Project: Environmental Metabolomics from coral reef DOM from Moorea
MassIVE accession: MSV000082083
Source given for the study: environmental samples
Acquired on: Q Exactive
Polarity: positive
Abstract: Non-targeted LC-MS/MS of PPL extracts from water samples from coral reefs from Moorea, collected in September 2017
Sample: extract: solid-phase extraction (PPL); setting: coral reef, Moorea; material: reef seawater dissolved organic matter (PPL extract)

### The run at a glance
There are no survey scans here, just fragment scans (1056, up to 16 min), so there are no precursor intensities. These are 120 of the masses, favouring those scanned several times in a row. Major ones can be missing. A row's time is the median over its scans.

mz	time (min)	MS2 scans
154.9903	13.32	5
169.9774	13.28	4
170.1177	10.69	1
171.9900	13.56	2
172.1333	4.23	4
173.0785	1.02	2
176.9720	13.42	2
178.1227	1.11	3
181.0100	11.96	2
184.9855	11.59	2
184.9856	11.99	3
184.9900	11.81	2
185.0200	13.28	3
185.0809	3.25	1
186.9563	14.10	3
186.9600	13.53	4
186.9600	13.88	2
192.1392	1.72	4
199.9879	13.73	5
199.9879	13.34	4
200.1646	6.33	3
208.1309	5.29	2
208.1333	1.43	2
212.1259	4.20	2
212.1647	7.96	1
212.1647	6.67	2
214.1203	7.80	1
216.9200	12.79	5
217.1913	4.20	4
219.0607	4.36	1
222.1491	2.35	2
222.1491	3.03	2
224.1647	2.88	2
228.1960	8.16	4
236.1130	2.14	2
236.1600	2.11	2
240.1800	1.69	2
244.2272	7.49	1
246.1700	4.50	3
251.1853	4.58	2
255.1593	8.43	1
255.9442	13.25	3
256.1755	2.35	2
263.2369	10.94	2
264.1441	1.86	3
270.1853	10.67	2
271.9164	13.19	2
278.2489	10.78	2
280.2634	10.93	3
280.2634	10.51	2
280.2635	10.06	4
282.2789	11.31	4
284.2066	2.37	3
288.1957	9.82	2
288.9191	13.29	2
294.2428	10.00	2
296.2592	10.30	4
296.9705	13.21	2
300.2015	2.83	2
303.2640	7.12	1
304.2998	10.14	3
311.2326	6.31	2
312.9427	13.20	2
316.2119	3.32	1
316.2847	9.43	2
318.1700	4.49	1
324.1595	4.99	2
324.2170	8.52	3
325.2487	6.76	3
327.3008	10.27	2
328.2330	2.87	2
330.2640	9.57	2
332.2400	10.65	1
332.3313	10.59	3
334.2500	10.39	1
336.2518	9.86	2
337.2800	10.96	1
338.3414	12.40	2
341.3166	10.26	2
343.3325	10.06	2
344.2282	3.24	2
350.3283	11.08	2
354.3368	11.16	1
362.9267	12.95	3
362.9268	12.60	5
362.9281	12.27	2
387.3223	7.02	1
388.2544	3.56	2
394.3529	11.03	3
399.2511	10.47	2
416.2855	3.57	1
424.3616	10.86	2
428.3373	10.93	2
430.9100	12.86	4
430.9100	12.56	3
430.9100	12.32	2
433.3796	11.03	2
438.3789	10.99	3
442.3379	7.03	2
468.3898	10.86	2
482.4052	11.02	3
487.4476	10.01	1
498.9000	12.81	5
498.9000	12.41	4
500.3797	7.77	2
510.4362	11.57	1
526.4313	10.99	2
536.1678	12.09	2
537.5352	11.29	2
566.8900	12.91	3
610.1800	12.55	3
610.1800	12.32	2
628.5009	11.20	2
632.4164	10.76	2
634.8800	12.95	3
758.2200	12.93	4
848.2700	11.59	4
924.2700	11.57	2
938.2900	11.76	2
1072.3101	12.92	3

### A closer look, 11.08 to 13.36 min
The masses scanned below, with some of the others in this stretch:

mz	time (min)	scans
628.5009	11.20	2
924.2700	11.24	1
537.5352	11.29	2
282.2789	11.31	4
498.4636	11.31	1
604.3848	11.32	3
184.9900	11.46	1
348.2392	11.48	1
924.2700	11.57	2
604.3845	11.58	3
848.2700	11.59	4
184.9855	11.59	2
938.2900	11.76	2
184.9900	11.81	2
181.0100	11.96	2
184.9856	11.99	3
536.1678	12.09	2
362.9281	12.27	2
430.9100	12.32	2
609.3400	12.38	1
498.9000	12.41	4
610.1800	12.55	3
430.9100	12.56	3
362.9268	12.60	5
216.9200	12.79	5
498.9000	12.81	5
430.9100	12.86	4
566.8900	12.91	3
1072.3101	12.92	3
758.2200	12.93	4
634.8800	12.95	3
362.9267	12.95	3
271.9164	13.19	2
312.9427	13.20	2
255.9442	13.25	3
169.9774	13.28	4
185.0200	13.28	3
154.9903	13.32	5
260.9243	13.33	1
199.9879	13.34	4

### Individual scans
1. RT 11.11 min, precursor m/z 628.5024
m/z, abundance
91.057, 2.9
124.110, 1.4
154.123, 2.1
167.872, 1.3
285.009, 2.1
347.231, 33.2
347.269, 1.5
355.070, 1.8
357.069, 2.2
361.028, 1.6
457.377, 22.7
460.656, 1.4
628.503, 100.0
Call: Tentative composition C32H70NO10+. A better scan would help confirm this.

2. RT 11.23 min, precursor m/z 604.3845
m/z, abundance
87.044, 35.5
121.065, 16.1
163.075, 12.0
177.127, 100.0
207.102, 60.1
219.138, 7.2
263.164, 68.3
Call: [M+NH4]+ of C34H50O8, probably Cc1cc(CCC(=O)OCCOCCOCCOC(=O)CCc2cc(C)c(O)c(C(C)(C)C)c2)cc(C(C)(C)C)c1O. Confidence 0.85.
Possible structures for C34H50O8 [M+NH4]+ (probability):
- Cc1cc(CCC(=O)OCCOCCOCCOC(=O)CCc2cc(C)c(O)c(C(C)(C)C)c2)cc(C(C)(C)C)c1O (0.85)
- something else (0.15)
Fragment ions:
- 263.164: C16H23O3+ (piece *CCOC(=O)CCc1cc(C)c(O)c(C(C)(C)C)c1)
- 219.138: C14H19O2+ (piece *C(=O)CCc1cc(C)c(O)c(C(C)(C)C)c1)
- 207.102: C12H15O3+
- 177.127: C12H17O+ (piece *Cc1cc(C)c(O)c(C(C)(C)C)c1)
- 163.075: C10H11O2+
- 121.065: C8H9O+
- 87.044: C4H7O2+

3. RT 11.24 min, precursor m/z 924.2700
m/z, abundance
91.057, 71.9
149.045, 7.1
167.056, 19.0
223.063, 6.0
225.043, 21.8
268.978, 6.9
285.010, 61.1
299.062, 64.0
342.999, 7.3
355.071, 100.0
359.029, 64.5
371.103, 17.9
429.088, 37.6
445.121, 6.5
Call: Likely siloxane background ion. Confidence 0.95.

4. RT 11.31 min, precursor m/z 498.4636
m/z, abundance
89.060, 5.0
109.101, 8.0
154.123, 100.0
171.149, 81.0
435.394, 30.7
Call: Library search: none. Ranked ion formulas (unconfirmed): C29H60N3O3+, score 0.77. The first would be C29H59N3O3 as [M+H]+. Under C29H60N3O3+: fragment formulas: 435.394 C27H51N2O2+, 171.149 C9H19N2O+, 154.123 C9H16NO+, 109.101 C8H13+.

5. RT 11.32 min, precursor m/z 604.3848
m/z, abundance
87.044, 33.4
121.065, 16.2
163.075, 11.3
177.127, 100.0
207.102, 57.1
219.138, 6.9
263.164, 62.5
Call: [M+NH4]+ of C34H50O8, probably Cc1cc(CCC(=O)OCCOCCOCCOC(=O)CCc2cc(C)c(O)c(C(C)(C)C)c2)cc(C(C)(C)C)c1O. Confidence 0.85.
Possible structures for C34H50O8 [M+NH4]+ (probability):
- Cc1cc(CCC(=O)OCCOCCOCCOC(=O)CCc2cc(C)c(O)c(C(C)(C)C)c2)cc(C(C)(C)C)c1O (0.85)
- something else (0.15)
Fragment ions:
- 263.164: C16H23O3+ (piece *CCOC(=O)CCc1cc(C)c(O)c(C(C)(C)C)c1)
- 219.138: C14H19O2+ (piece *C(=O)CCc1cc(C)c(O)c(C(C)(C)C)c1)
- 207.102: C12H15O3+
- 177.127: C12H17O+ (piece *Cc1cc(C)c(O)c(C(C)(C)C)c1)
- 163.075: C10H11O2+
- 121.065: C8H9O+
- 87.044: C4H7O2+

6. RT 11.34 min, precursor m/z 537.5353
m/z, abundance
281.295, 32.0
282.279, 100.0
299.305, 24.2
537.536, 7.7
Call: Tentatively N-[2-(hexadecanoylamino)ethyl]hexadecanamide, CCCCCCCCCCCCCCCC(=O)NCCNC(=O)CCCCCCCCCCCCCCC or a related isomer (C34H68N2O2, [M+H]+). Confidence 0.51. Class: Fatty Acyls.
Possible structures for C34H68N2O2 [M+H]+ (probability):
- N-[2-(hexadecanoylamino)ethyl]hexadecanamide, CCCCCCCCCCCCCCCC(=O)NCCNC(=O)CCCCCCCCCCCCCCC (0.42)
- 2-hexyl-N-[2-(2-hexyldecanoylamino)ethyl]decanamide, CCCCCCCCC(CCCCCC)C(=O)NCCNC(=O)C(CCCCCC)CCCCCCCC (0.04)
- something else (0.54)
Fragment ions:
- 537.536: C34H69N2O2+ (precursor)
- 299.305: C18H39N2O+
- 282.279: C18H36NO+
- 281.295: C18H37N2+

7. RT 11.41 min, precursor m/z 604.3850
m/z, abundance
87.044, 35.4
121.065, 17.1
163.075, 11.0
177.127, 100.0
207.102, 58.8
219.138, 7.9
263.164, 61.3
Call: [M+NH4]+ of C34H50O8, probably Cc1cc(CCC(=O)OCCOCCOCCOC(=O)CCc2cc(C)c(O)c(C(C)(C)C)c2)cc(C(C)(C)C)c1O. Confidence 0.85. Class: Benzene and substituted derivatives.
Possible structures for C34H50O8 [M+NH4]+ (probability):
- Cc1cc(CCC(=O)OCCOCCOCCOC(=O)CCc2cc(C)c(O)c(C(C)(C)C)c2)cc(C(C)(C)C)c1O (0.85)
- something else (0.15)
Fragment ions:
- 263.164: C16H23O3+ (piece *CCOC(=O)CCc1cc(C)c(O)c(C(C)(C)C)c1)
- 219.138: C14H19O2+ (piece *C(=O)CCc1cc(C)c(O)c(C(C)(C)C)c1)
- 207.102: C12H15O3+
- 177.127: C12H17O+ (piece *Cc1cc(C)c(O)c(C(C)(C)C)c1)
- 163.075: C10H11O2+
- 121.065: C8H9O+
- 87.044: C4H7O2+

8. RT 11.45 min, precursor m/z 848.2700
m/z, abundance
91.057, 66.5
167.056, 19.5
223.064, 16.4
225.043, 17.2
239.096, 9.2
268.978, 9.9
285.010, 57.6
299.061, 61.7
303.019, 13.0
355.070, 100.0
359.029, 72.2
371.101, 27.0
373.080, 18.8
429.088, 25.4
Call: Likely siloxane background ion. Confidence 0.95.

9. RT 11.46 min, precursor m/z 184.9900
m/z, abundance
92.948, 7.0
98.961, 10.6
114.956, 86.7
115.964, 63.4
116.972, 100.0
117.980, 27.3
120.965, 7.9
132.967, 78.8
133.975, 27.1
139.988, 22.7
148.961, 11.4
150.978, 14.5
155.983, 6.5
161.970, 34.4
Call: Likely inorganic or metal-containing ion. Confidence 0.80.

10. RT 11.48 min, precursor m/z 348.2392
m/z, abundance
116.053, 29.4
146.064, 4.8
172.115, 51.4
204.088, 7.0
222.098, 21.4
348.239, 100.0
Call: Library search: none. Ranked ion formulas (unconfirmed): C18H38NOS2+, score 0.32.

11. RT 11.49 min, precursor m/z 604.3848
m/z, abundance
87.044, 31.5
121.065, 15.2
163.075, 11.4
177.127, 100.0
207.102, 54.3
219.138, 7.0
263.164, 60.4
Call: [M+NH4]+ of C34H50O8, probably Cc1cc(CCC(=O)OCCOCCOCCOC(=O)CCc2cc(C)c(O)c(C(C)(C)C)c2)cc(C(C)(C)C)c1O. Confidence 0.85. Class: Benzene and substituted derivatives.
Possible structures for C34H50O8 [M+NH4]+ (probability):
- Cc1cc(CCC(=O)OCCOCCOCCOC(=O)CCc2cc(C)c(O)c(C(C)(C)C)c2)cc(C(C)(C)C)c1O (0.85)
- something else (0.15)
Fragment ions:
- 263.164: C16H23O3+ (piece *CCOC(=O)CCc1cc(C)c(O)c(C(C)(C)C)c1)
- 219.138: C14H19O2+ (piece *C(=O)CCc1cc(C)c(O)c(C(C)(C)C)c1)
- 207.102: C12H15O3+
- 177.127: C12H17O+ (piece *Cc1cc(C)c(O)c(C(C)(C)C)c1)
- 163.075: C10H11O2+
- 121.065: C8H9O+
- 87.044: C4H7O2+

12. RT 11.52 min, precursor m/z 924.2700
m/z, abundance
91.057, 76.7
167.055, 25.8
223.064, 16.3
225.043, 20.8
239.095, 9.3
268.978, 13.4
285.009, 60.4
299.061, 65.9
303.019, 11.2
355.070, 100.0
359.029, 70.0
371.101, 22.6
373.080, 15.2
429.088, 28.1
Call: Likely siloxane background ion. Confidence 0.95.

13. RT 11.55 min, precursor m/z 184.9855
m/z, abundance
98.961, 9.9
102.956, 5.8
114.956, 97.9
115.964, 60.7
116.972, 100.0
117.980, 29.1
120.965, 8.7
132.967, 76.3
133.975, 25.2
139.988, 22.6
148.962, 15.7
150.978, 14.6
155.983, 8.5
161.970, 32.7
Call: Likely inorganic or metal-containing ion. Confidence 0.80.

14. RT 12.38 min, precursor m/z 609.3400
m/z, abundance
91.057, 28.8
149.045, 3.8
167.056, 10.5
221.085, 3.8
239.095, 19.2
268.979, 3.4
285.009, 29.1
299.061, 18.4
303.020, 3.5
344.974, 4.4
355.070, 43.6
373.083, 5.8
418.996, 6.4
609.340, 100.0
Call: Likely siloxane background ion. Confidence 0.95.

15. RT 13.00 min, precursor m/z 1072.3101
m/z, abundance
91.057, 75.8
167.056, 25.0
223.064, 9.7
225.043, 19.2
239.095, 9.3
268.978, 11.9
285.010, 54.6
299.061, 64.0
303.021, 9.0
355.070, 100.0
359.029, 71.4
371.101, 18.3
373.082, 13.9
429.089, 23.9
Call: Likely siloxane background ion. Confidence 0.95.

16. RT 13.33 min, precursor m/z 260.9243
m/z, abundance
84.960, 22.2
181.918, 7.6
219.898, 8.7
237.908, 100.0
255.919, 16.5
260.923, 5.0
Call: Likely inorganic or metal-containing ion. Confidence 0.80.

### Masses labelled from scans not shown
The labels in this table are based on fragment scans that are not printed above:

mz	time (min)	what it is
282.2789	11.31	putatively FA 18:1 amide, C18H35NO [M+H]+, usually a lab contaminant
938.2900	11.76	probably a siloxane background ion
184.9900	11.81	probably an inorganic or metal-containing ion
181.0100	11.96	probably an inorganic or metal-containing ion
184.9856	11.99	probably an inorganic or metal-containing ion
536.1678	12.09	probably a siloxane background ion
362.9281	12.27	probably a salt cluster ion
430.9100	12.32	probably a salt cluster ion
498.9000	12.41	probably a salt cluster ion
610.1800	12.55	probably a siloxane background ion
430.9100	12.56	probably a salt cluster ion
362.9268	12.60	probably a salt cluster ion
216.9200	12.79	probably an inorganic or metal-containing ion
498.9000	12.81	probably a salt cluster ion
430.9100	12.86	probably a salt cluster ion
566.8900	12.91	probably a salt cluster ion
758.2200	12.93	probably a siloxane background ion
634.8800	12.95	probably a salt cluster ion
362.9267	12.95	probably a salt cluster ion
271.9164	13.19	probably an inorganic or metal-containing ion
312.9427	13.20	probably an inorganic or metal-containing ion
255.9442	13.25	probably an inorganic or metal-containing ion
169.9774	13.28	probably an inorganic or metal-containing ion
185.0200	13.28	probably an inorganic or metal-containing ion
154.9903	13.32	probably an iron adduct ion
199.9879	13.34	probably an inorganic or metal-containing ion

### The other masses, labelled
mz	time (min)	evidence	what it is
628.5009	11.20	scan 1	tentatively C32H70NO10+, in a PEG-type series, so probably a contaminant
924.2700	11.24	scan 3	probably a siloxane background ion
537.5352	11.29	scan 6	tentatively N-[2-(hexadecanoylamino)ethyl]hexadecanamide or an isomer, C34H68N2O2 [M+H]+, usually a lab contaminant
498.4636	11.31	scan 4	no label
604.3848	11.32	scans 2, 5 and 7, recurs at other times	likely Cc1cc(CCC(=O)OCCOCCOCCOC(=O)CCc2cc(C)c(O)c(C(C)(C)C)c2)cc(C(C)(C)C)c1O, C34H50O8 [M+NH4]+, usually a lab contaminant (perhaps background, or a peak's tail)
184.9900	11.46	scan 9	probably an inorganic or metal-containing ion
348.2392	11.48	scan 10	no label
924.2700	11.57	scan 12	probably a siloxane background ion
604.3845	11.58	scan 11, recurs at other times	likely Cc1cc(CCC(=O)OCCOCCOCCOC(=O)CCc2cc(C)c(O)c(C(C)(C)C)c2)cc(C(C)(C)C)c1O, C34H50O8 [M+NH4]+, usually a lab contaminant (perhaps background, or a peak's tail)
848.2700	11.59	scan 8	probably a siloxane background ion
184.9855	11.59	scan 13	probably an inorganic or metal-containing ion
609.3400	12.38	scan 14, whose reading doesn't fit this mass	no label
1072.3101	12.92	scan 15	probably a siloxane background ion
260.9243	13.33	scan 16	probably an inorganic or metal-containing ion